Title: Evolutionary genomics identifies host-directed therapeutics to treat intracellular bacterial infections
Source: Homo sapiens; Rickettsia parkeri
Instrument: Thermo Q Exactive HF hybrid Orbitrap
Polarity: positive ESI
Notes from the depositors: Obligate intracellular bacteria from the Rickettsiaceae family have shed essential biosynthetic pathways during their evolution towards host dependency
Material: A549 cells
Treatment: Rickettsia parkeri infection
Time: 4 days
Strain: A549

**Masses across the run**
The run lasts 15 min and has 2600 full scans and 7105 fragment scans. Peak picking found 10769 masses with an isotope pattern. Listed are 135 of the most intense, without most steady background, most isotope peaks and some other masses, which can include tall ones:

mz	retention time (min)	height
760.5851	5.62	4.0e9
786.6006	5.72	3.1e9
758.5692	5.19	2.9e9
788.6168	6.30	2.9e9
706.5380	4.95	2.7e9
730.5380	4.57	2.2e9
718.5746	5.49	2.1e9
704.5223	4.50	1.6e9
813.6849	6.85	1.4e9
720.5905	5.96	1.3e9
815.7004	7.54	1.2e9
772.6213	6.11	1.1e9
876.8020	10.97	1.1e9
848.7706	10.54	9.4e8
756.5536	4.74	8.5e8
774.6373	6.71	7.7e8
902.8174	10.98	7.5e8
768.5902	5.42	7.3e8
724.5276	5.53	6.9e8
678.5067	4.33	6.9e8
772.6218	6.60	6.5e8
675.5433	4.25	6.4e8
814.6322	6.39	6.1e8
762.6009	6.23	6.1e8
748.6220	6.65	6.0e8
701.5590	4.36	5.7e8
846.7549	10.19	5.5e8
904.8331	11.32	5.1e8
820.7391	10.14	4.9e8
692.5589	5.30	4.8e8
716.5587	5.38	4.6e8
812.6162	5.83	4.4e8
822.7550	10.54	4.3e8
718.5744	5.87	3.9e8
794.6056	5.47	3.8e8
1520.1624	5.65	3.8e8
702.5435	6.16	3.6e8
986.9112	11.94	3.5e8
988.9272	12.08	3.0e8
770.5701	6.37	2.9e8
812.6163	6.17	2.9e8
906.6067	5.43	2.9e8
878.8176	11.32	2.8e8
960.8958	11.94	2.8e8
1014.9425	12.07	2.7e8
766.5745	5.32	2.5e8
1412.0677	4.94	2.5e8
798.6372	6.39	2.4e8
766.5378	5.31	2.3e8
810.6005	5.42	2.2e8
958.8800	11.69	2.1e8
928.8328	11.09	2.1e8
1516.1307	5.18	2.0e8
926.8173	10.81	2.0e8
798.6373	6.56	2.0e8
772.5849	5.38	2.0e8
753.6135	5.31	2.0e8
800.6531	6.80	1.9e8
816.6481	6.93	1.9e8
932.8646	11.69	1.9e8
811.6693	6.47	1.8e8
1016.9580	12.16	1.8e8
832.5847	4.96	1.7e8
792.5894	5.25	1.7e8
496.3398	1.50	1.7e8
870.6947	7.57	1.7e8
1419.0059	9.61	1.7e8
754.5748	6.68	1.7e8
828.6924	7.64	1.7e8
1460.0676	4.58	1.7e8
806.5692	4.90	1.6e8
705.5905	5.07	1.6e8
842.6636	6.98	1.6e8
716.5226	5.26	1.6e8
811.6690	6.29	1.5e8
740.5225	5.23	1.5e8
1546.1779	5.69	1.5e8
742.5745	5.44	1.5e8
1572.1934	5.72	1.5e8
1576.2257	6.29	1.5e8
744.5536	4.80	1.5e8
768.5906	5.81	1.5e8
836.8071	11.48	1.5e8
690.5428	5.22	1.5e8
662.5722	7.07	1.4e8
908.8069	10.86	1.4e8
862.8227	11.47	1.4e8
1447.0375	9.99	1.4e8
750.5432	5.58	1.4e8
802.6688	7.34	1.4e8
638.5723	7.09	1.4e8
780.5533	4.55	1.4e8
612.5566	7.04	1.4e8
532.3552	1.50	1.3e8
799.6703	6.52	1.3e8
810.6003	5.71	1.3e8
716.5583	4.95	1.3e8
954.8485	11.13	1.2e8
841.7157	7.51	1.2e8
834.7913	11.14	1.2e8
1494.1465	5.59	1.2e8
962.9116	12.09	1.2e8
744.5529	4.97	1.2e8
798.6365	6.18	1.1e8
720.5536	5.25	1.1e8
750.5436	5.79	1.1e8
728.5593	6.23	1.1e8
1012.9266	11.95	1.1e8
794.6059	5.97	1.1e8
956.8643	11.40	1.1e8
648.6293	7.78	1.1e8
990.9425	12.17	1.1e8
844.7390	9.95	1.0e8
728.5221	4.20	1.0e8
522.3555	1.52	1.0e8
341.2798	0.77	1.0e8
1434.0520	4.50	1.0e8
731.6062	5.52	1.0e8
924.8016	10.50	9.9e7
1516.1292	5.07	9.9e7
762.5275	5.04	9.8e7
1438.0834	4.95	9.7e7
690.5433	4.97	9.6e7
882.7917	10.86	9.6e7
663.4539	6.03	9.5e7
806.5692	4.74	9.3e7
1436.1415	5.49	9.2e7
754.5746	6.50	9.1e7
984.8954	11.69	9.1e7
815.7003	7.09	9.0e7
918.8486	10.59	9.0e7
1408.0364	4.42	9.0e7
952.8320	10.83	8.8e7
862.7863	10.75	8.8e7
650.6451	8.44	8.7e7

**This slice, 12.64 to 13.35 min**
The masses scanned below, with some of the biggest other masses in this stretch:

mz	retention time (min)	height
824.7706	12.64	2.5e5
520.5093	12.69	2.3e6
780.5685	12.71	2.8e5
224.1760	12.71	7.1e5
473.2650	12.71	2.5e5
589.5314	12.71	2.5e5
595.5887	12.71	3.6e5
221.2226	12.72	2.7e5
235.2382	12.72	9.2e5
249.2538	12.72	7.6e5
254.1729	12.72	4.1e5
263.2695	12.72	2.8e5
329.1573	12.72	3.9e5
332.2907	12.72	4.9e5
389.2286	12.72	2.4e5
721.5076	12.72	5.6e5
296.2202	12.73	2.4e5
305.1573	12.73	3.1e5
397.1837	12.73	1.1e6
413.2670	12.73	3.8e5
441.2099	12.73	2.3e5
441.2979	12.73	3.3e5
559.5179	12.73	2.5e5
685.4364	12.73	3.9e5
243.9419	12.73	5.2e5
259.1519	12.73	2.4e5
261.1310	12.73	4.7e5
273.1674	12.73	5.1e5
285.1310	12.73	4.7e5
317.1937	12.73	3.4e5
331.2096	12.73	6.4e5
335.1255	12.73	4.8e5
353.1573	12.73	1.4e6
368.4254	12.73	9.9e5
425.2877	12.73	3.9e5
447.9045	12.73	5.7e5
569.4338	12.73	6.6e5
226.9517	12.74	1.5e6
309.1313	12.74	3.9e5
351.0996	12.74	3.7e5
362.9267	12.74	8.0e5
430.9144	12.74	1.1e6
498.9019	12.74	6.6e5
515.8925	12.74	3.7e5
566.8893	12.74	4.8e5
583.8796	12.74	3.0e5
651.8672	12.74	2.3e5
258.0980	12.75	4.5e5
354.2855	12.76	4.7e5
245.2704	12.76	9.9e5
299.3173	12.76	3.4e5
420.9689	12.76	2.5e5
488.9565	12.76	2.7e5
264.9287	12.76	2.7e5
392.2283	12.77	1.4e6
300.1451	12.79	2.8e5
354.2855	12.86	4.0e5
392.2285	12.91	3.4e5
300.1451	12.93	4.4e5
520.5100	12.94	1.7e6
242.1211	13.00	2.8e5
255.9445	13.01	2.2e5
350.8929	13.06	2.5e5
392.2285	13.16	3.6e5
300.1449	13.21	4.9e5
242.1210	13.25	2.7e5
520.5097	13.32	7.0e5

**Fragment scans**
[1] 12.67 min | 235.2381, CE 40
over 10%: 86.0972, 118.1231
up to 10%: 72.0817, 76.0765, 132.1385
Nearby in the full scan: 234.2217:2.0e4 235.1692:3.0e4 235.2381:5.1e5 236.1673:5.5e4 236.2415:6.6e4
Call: Best ion formula, uncertain: C12H31N2O2+. The call may need more than this one scan. Confidence 0.67.
Peak formulas, by exact mass: 72.0817 C4H10N+; 76.0765 C3H10NO+ (loss of C9H21NO); 86.0972 C5H12N+; 118.1231 C6H16NO+ (loss of C6H15NO); 132.1385 C7H18NO+ (loss of C5H13NO)

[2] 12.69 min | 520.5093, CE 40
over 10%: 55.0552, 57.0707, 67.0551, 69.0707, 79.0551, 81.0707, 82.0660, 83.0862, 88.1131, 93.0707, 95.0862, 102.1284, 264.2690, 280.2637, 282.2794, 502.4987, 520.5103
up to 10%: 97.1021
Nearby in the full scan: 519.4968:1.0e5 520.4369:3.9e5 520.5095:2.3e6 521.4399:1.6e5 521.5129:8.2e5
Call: The fragments point to ceramide: Cer 18:1;O2/16:0, C34H67NO3, [M+H-H2O]+. Double-bond positions are not determined.
Peak formulas, by exact mass: 55.0552 C4H7+; 57.0707 C4H9+; 67.0551 C5H7+; 69.0707 C5H9+; 79.0551 C6H7+; 81.0707 C6H9+; 82.0660 C5H8N+; 83.0862 C6H11+; 88.1131 C5H14N+; 93.0707 C7H9+; 95.0862 C7H11+; 97.1021 C7H13+; 102.1284 C6H16N+; 520.5103 C34H66NO2+ (precursor)

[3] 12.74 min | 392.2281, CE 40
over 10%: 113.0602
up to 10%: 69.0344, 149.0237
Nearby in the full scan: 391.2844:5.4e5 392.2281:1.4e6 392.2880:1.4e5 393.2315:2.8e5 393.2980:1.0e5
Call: Ion C18H34NO8+, likely [M+NH4]+ of C18H30O8; structure open. Confidence 0.98.
Chance of each structure for C18H30O8 [M+NH4]+: C=C(C)C(=O)OCCOCCOCCOCCOCCOC(=O)C(=C)C (53%); other (47%)
Peak formulas, by exact mass: 69.0344 C4H5O+; 113.0602 C6H9O2+; 149.0237 C8H5O3+

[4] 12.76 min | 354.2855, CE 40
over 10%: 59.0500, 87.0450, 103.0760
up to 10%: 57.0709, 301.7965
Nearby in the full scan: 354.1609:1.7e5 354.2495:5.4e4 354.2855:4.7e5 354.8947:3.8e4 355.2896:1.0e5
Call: Ion C17H40NO6+, likely [M+NH4]+ of C17H36O6; structure open. Confidence 0.94. Class: Organooxygen compounds.
Chance of each structure for C17H36O6 [M+NH4]+: CCCCOCCOCCOCOCCOCCOCCCC (25%); other (75%)
Peak formulas, by exact mass: 57.0709 C4H9+; 59.0500 C3H7O+; 87.0450 C4H7O2+; 103.0760 C5H11O2+

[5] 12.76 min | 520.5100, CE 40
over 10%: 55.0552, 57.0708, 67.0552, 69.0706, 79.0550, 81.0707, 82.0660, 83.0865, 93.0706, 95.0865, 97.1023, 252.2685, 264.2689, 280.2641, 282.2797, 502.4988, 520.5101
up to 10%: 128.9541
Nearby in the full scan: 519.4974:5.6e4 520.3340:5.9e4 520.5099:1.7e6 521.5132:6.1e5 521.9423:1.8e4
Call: ceramide; Cer 18:1;O2/16:0; C34H67NO3; [M+H-H2O]+.
Peak formulas, by exact mass: 55.0552 C4H7+; 57.0708 C4H9+; 67.0552 C5H7+; 69.0706 C5H9+; 79.0550 C6H7+; 81.0707 C6H9+; 82.0660 C5H8N+; 83.0865 C6H11+; 93.0706 C7H9+; 95.0865 C7H11+; 97.1023 C7H13+; 520.5101 C34H66NO2+ (precursor)

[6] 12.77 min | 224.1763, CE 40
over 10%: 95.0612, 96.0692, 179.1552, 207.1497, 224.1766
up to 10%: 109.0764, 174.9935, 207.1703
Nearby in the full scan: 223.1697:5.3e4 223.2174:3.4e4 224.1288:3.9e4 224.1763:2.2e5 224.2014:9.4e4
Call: Ion formula C12H22N3O+; adduct and structure open. Confidence 0.96.
Peak formulas, by exact mass: 95.0612 C5H7N2+ (loss of C7H15NO); 109.0764 C6H9N2+ (loss of C6H13NO); 179.1552 C11H19N2+ (loss of CH3NO); 207.1497 C12H19N2O+ (loss of NH3); 224.1766 C12H22N3O+ (precursor)

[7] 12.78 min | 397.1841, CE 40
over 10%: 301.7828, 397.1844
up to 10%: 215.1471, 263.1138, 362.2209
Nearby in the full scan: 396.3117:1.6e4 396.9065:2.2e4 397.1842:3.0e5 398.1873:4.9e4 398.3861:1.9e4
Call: Best ion formula, uncertain: C18H30NaO8+. Another ion of the same compound would help confirm this.

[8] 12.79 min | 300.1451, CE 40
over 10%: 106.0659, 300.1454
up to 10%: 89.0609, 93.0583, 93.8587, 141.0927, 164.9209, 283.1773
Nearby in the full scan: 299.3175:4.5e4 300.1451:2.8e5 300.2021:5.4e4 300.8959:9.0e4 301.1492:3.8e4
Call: Fragments with one fitting formula: 106.0659 C7H8N+. Ranked ion formulas (unconfirmed): C14H22NO6+, score 0.24. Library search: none.

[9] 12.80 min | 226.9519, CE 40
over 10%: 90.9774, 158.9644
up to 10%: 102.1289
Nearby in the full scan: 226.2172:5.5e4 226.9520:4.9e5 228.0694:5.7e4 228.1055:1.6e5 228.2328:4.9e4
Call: Likely salt cluster ion. Confidence 0.97.

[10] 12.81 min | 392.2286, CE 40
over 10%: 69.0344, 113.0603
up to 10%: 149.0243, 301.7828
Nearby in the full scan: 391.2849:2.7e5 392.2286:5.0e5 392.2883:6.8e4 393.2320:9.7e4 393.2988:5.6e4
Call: [M+NH4]+ of C18H30O8; best candidate, uncertain: C=C(C)C(=O)OCCOCCOCCOCCOCCOC(=O)C(=C)C. Confidence 0.68.
Chance of each structure for C18H30O8 [M+NH4]+: C=C(C)C(=O)OCCOCCOCCOCCOCCOC(=O)C(=C)C (68%); other (32%)
Peak formulas, by exact mass: 69.0344 C4H5O+; 113.0603 C6H9O2+; 149.0243 C8H5O3+

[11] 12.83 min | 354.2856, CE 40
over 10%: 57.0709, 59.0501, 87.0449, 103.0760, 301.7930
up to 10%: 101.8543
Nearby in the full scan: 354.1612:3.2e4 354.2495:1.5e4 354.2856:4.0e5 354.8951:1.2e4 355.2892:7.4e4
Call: Ion C17H40NO6+, likely [M+NH4]+ of C17H36O6; structure open. Confidence 0.93. Class: Organooxygen compounds.
Chance of each structure for C17H36O6 [M+NH4]+: CCCCOCCOCCOCOCCOCCOCCCC (24%); other (76%)
Peak formulas, by exact mass: 57.0709 C4H9+; 59.0501 C3H7O+; 87.0449 C4H7O2+; 103.0760 C5H11O2+

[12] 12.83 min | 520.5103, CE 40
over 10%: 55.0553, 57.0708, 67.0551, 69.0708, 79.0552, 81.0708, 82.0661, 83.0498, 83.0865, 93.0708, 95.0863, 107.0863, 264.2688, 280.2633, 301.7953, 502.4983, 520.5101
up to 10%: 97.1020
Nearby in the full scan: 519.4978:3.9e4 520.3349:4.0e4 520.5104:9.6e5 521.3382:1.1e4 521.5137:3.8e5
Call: ceramide; Cer 18:1;O2/16:0; C34H67NO3; [M+H-H2O]+. Double-bond positions are not determined.
Peak formulas, by exact mass: 55.0553 C4H7+; 57.0708 C4H9+; 67.0551 C5H7+; 69.0708 C5H9+; 79.0552 C6H7+; 81.0708 C6H9+; 82.0661 C5H8N+; 83.0498 C5H7O+; 83.0865 C6H11+; 93.0708 C7H9+; 95.0863 C7H11+; 97.1020 C7H13+; 107.0863 C8H11+; 520.5101 C34H66NO2+ (precursor)

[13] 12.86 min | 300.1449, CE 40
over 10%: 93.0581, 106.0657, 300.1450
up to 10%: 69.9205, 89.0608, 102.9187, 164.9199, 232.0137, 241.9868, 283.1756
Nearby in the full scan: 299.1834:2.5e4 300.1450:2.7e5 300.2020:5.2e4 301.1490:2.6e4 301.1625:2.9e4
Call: Fragments with one fitting formula: 106.0657 C7H8N+, 89.0608 C4H9O2+. Ranked ion formulas (unconfirmed): C14H22NO6+, score 0.31. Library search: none.

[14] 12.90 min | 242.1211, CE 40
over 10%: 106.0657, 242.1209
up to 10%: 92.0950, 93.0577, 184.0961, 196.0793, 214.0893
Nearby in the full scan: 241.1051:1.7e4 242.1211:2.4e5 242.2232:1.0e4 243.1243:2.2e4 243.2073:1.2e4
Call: Ranked ion formulas (unconfirmed): C12H20NO2S+, score 0.58. If right, neutral C12H19NO2S, [M+H]+. Assuming C12H20NO2S+: fragment formulas: 196.0793 C10H14NOS+, 106.0657 C7H8N+. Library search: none.

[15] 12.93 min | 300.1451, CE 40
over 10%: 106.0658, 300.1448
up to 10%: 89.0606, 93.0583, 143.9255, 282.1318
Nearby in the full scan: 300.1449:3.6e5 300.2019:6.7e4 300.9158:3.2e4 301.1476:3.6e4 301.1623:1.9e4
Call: Ranked ion formulas (unconfirmed): C14H22NO6+, score 0.67. If right, neutral C14H21NO6, [M+H]+. Assuming C14H22NO6+: assigned product ions: 106.0658 C7H8N+, 89.0606 C4H9O2+. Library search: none.

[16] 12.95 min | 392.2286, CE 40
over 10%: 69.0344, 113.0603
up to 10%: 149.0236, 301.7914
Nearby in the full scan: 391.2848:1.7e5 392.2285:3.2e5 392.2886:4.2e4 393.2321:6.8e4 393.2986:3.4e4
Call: Tentatively C=C(C)C(=O)OCCOCCOCCOCCOCCOC(=O)C(=C)C or a related isomer (C18H30O8, [M+NH4]+). Confidence 0.52.
Chance of each structure for C18H30O8 [M+NH4]+: C=C(C)C(=O)OCCOCCOCCOCCOCCOC(=O)C(=C)C (37%); other (63%)
Peak formulas, by exact mass: 69.0344 C4H5O+; 113.0603 C6H9O2+; 149.0236 C8H5O3+

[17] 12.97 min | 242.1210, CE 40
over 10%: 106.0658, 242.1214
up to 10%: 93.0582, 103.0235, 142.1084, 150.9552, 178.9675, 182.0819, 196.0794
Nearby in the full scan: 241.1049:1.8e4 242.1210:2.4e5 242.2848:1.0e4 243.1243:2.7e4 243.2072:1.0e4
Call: Best ion formula, uncertain: C12H20NO2S+. A better scan would help confirm this. Confidence 0.80.
Peak formulas, by exact mass: 106.0658 C7H8N+ (loss of C5H12O2S); 196.0794 C10H14NOS+ (loss of C2H6O); 242.1214 C12H20NO2S+ (precursor)

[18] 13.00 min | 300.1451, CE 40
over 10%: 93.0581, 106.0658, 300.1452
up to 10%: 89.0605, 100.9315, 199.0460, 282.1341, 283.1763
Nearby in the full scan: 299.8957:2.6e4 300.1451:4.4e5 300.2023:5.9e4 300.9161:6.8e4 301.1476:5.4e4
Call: Ranked ion formulas (unconfirmed): C14H22NO6+, score 0.66. If right, neutral C14H21NO6, [M+H]+. Assuming C14H22NO6+: peaks explained: 106.0658 C7H8N+, 89.0605 C4H9O2+. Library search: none.

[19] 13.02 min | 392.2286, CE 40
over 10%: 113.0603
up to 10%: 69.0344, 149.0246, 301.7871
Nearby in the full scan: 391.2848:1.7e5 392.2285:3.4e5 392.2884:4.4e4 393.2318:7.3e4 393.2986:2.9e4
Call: Tentatively C=C(C)C(=O)OCCOCCOCCOCCOCCOC(=O)C(=C)C or a related isomer (C18H30O8, [M+NH4]+). Confidence 0.52.
Chance of each structure for C18H30O8 [M+NH4]+: C=C(C)C(=O)OCCOCCOCCOCCOCCOC(=O)C(=C)C (37%); other (63%)
Peak formulas, by exact mass: 69.0344 C4H5O+; 113.0603 C6H9O2+; 149.0246 C8H5O3+

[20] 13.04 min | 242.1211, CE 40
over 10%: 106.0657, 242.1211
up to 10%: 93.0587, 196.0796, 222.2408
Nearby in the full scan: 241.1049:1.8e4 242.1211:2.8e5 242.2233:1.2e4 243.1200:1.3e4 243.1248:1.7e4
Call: Ion C12H20NO2S+, likely [M+H]+ of C12H19NO2S; structure open. Confidence 0.71. Class: Benzene and substituted derivatives. A better scan would help confirm this.
Peak formulas, by exact mass: 93.0587 C6H7N+•; 106.0657 C7H8N+ (loss of C5H12O2S); 196.0796 C10H14NOS+ (loss of C2H6O); 242.1211 C12H20NO2S+ (precursor)

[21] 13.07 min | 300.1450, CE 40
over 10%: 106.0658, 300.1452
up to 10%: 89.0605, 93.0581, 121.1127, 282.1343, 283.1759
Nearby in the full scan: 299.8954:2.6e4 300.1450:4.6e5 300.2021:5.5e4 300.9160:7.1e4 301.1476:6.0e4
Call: Ranked ion formulas (unconfirmed): C14H22NO6+, score 0.69. If right, neutral C14H21NO6, [M+H]+. Assuming C14H22NO6+: fragment formulas: 106.0658 C7H8N+, 89.0605 C4H9O2+. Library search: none.

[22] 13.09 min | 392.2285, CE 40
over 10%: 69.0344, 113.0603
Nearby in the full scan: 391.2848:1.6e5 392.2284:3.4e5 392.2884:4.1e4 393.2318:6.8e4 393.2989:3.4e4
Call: Best ion formula, uncertain: C18H34NO8+. Confidence 0.84.
Chance of each structure for C18H30O8 [M+NH4]+: C=C(C)C(=O)OCCOCCOCCOCCOCCOC(=O)C(=C)C (10%); other (90%)
Peak formulas, by exact mass: 69.0344 C4H5O+; 113.0603 C6H9O2+

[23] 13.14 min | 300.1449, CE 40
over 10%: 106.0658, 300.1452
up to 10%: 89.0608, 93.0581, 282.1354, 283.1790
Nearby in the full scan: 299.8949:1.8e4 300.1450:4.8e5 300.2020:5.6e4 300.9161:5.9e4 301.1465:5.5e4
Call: Ranked ion formulas (unconfirmed): C14H22NO6+, score 0.79. If right, neutral C14H21NO6, [M+H]+. Assuming C14H22NO6+: assigned ions: 282.1354 C14H20NO5+, 106.0658 C7H8N+, 89.0608 C4H9O2+. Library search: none.

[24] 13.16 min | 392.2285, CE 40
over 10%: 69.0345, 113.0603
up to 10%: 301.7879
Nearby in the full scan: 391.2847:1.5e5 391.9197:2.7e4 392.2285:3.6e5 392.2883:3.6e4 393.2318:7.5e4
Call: Tentatively C=C(C)C(=O)OCCOCCOCCOCCOCCOC(=O)C(=C)C or a related isomer (C18H30O8, [M+NH4]+). Confidence 0.52.
Chance of each structure for C18H30O8 [M+NH4]+: C=C(C)C(=O)OCCOCCOCCOCCOCCOC(=O)C(=C)C (37%); other (63%)
Peak formulas, by exact mass: 69.0345 C4H5O+; 113.0603 C6H9O2+

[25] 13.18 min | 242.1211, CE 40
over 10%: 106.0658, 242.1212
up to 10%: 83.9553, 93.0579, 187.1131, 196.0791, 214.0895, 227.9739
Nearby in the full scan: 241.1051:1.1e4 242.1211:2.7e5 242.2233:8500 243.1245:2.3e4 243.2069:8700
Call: Ion C12H20NO2S+, likely [M+H]+ of C12H19NO2S; structure open. A better scan would help confirm this. Confidence 0.71.
Peak formulas, by exact mass: 106.0658 C7H8N+ (loss of C5H12O2S); 242.1212 C12H20NO2S+ (precursor)

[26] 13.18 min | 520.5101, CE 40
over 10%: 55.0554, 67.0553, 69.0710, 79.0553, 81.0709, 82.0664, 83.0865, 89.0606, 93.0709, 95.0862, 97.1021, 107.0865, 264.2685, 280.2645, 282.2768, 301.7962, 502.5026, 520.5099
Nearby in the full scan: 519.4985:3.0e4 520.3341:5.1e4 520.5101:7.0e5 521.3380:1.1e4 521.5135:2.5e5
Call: Ion formula C34H66NO2+; adduct and structure open. Confidence 0.99.
Peak formulas, by exact mass: 55.0554 C4H7+; 67.0553 C5H7+; 69.0710 C5H9+; 79.0553 C6H7+; 81.0709 C6H9+; 82.0664 C5H8N+; 83.0865 C6H11+; 93.0709 C7H9+; 95.0862 C7H11+; 97.1021 C7H13+; 107.0865 C8H11+; 280.2645 C18H34NO+; 502.5026 C34H64NO+ (loss of H2O); 520.5099 C34H66NO2+ (precursor)

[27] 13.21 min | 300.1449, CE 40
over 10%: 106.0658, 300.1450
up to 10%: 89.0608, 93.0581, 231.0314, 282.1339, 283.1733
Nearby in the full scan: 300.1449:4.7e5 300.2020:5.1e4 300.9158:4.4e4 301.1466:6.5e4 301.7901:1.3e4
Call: Ranked ion formulas (unconfirmed): C14H22NO6+, score 0.75. If right, neutral C14H21NO6, [M+H]+. Assuming C14H22NO6+: assigned ions: 106.0658 C7H8N+, 89.0608 C4H9O2+. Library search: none.

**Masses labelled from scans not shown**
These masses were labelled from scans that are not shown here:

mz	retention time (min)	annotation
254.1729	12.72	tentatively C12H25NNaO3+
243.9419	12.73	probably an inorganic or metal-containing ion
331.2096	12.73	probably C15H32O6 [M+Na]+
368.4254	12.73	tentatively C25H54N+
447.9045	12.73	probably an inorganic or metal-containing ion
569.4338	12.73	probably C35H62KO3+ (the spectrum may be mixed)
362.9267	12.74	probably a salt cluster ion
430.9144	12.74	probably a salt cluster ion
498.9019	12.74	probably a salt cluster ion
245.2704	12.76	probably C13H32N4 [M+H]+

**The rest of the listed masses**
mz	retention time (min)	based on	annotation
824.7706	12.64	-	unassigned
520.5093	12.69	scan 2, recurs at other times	Cer 18:1;O2/16:0, C34H67NO3 [M+H-H2O]+ (perhaps background, or a peak's tail)
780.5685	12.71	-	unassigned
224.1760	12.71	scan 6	C12H22N3O+
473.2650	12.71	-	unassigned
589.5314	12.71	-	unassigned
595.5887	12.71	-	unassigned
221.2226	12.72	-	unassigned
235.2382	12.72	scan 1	tentatively C12H31N2O2+
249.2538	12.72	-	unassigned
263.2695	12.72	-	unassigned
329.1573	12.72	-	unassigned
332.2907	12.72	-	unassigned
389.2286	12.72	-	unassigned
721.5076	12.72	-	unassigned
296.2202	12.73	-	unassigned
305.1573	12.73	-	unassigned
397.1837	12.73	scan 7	tentatively C18H30NaO8+
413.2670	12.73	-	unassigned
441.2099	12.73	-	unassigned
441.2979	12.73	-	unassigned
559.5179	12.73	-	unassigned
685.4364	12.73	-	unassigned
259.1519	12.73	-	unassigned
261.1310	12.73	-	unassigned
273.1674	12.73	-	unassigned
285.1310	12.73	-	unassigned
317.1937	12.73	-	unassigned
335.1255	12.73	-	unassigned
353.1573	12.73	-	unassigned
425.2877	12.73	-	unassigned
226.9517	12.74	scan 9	probably a salt cluster ion
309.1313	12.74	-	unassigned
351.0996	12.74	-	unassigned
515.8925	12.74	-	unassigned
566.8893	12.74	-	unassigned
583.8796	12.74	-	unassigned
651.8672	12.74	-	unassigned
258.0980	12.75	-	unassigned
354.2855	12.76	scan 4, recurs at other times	probably C17H36O6 [M+NH4]+ (perhaps background, or a peak's tail)
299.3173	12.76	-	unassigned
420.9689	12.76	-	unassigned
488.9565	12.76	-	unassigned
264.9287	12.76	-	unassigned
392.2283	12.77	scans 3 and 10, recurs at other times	tentatively C=C(C)C(=O)OCCOCCOCCOCCOCCOC(=O)C(=C)C, C18H30O8 [M+NH4]+, usually a lab contaminant (perhaps background, or a peak's tail)
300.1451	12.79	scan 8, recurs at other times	unassigned (perhaps background, or a peak's tail)
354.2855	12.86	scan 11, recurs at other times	probably C17H36O6 [M+NH4]+ (perhaps background, or a peak's tail)
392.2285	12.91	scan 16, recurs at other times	tentatively C=C(C)C(=O)OCCOCCOCCOCCOCCOC(=O)C(=C)C or an isomer, C18H30O8 [M+NH4]+, usually a lab contaminant (perhaps background, or a peak's tail)
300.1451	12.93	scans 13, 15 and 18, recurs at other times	unassigned (perhaps background, or a peak's tail)
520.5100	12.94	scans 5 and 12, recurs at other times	Cer 18:1;O2/16:0, C34H67NO3 [M+H-H2O]+ (perhaps background, or a peak's tail)
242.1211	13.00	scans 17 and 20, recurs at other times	probably C12H19NO2S [M+H]+ (perhaps background, or a peak's tail)
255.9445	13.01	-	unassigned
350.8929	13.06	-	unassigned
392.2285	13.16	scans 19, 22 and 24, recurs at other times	tentatively C=C(C)C(=O)OCCOCCOCCOCCOCCOC(=O)C(=C)C or an isomer, C18H30O8 [M+NH4]+, usually a lab contaminant (perhaps background, or a peak's tail)
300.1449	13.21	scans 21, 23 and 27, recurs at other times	unassigned (perhaps background, or a peak's tail)
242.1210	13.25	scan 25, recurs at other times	probably C12H19NO2S [M+H]+ (perhaps background, or a peak's tail)
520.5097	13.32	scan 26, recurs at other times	C34H66NO2+ (perhaps background, or a peak's tail)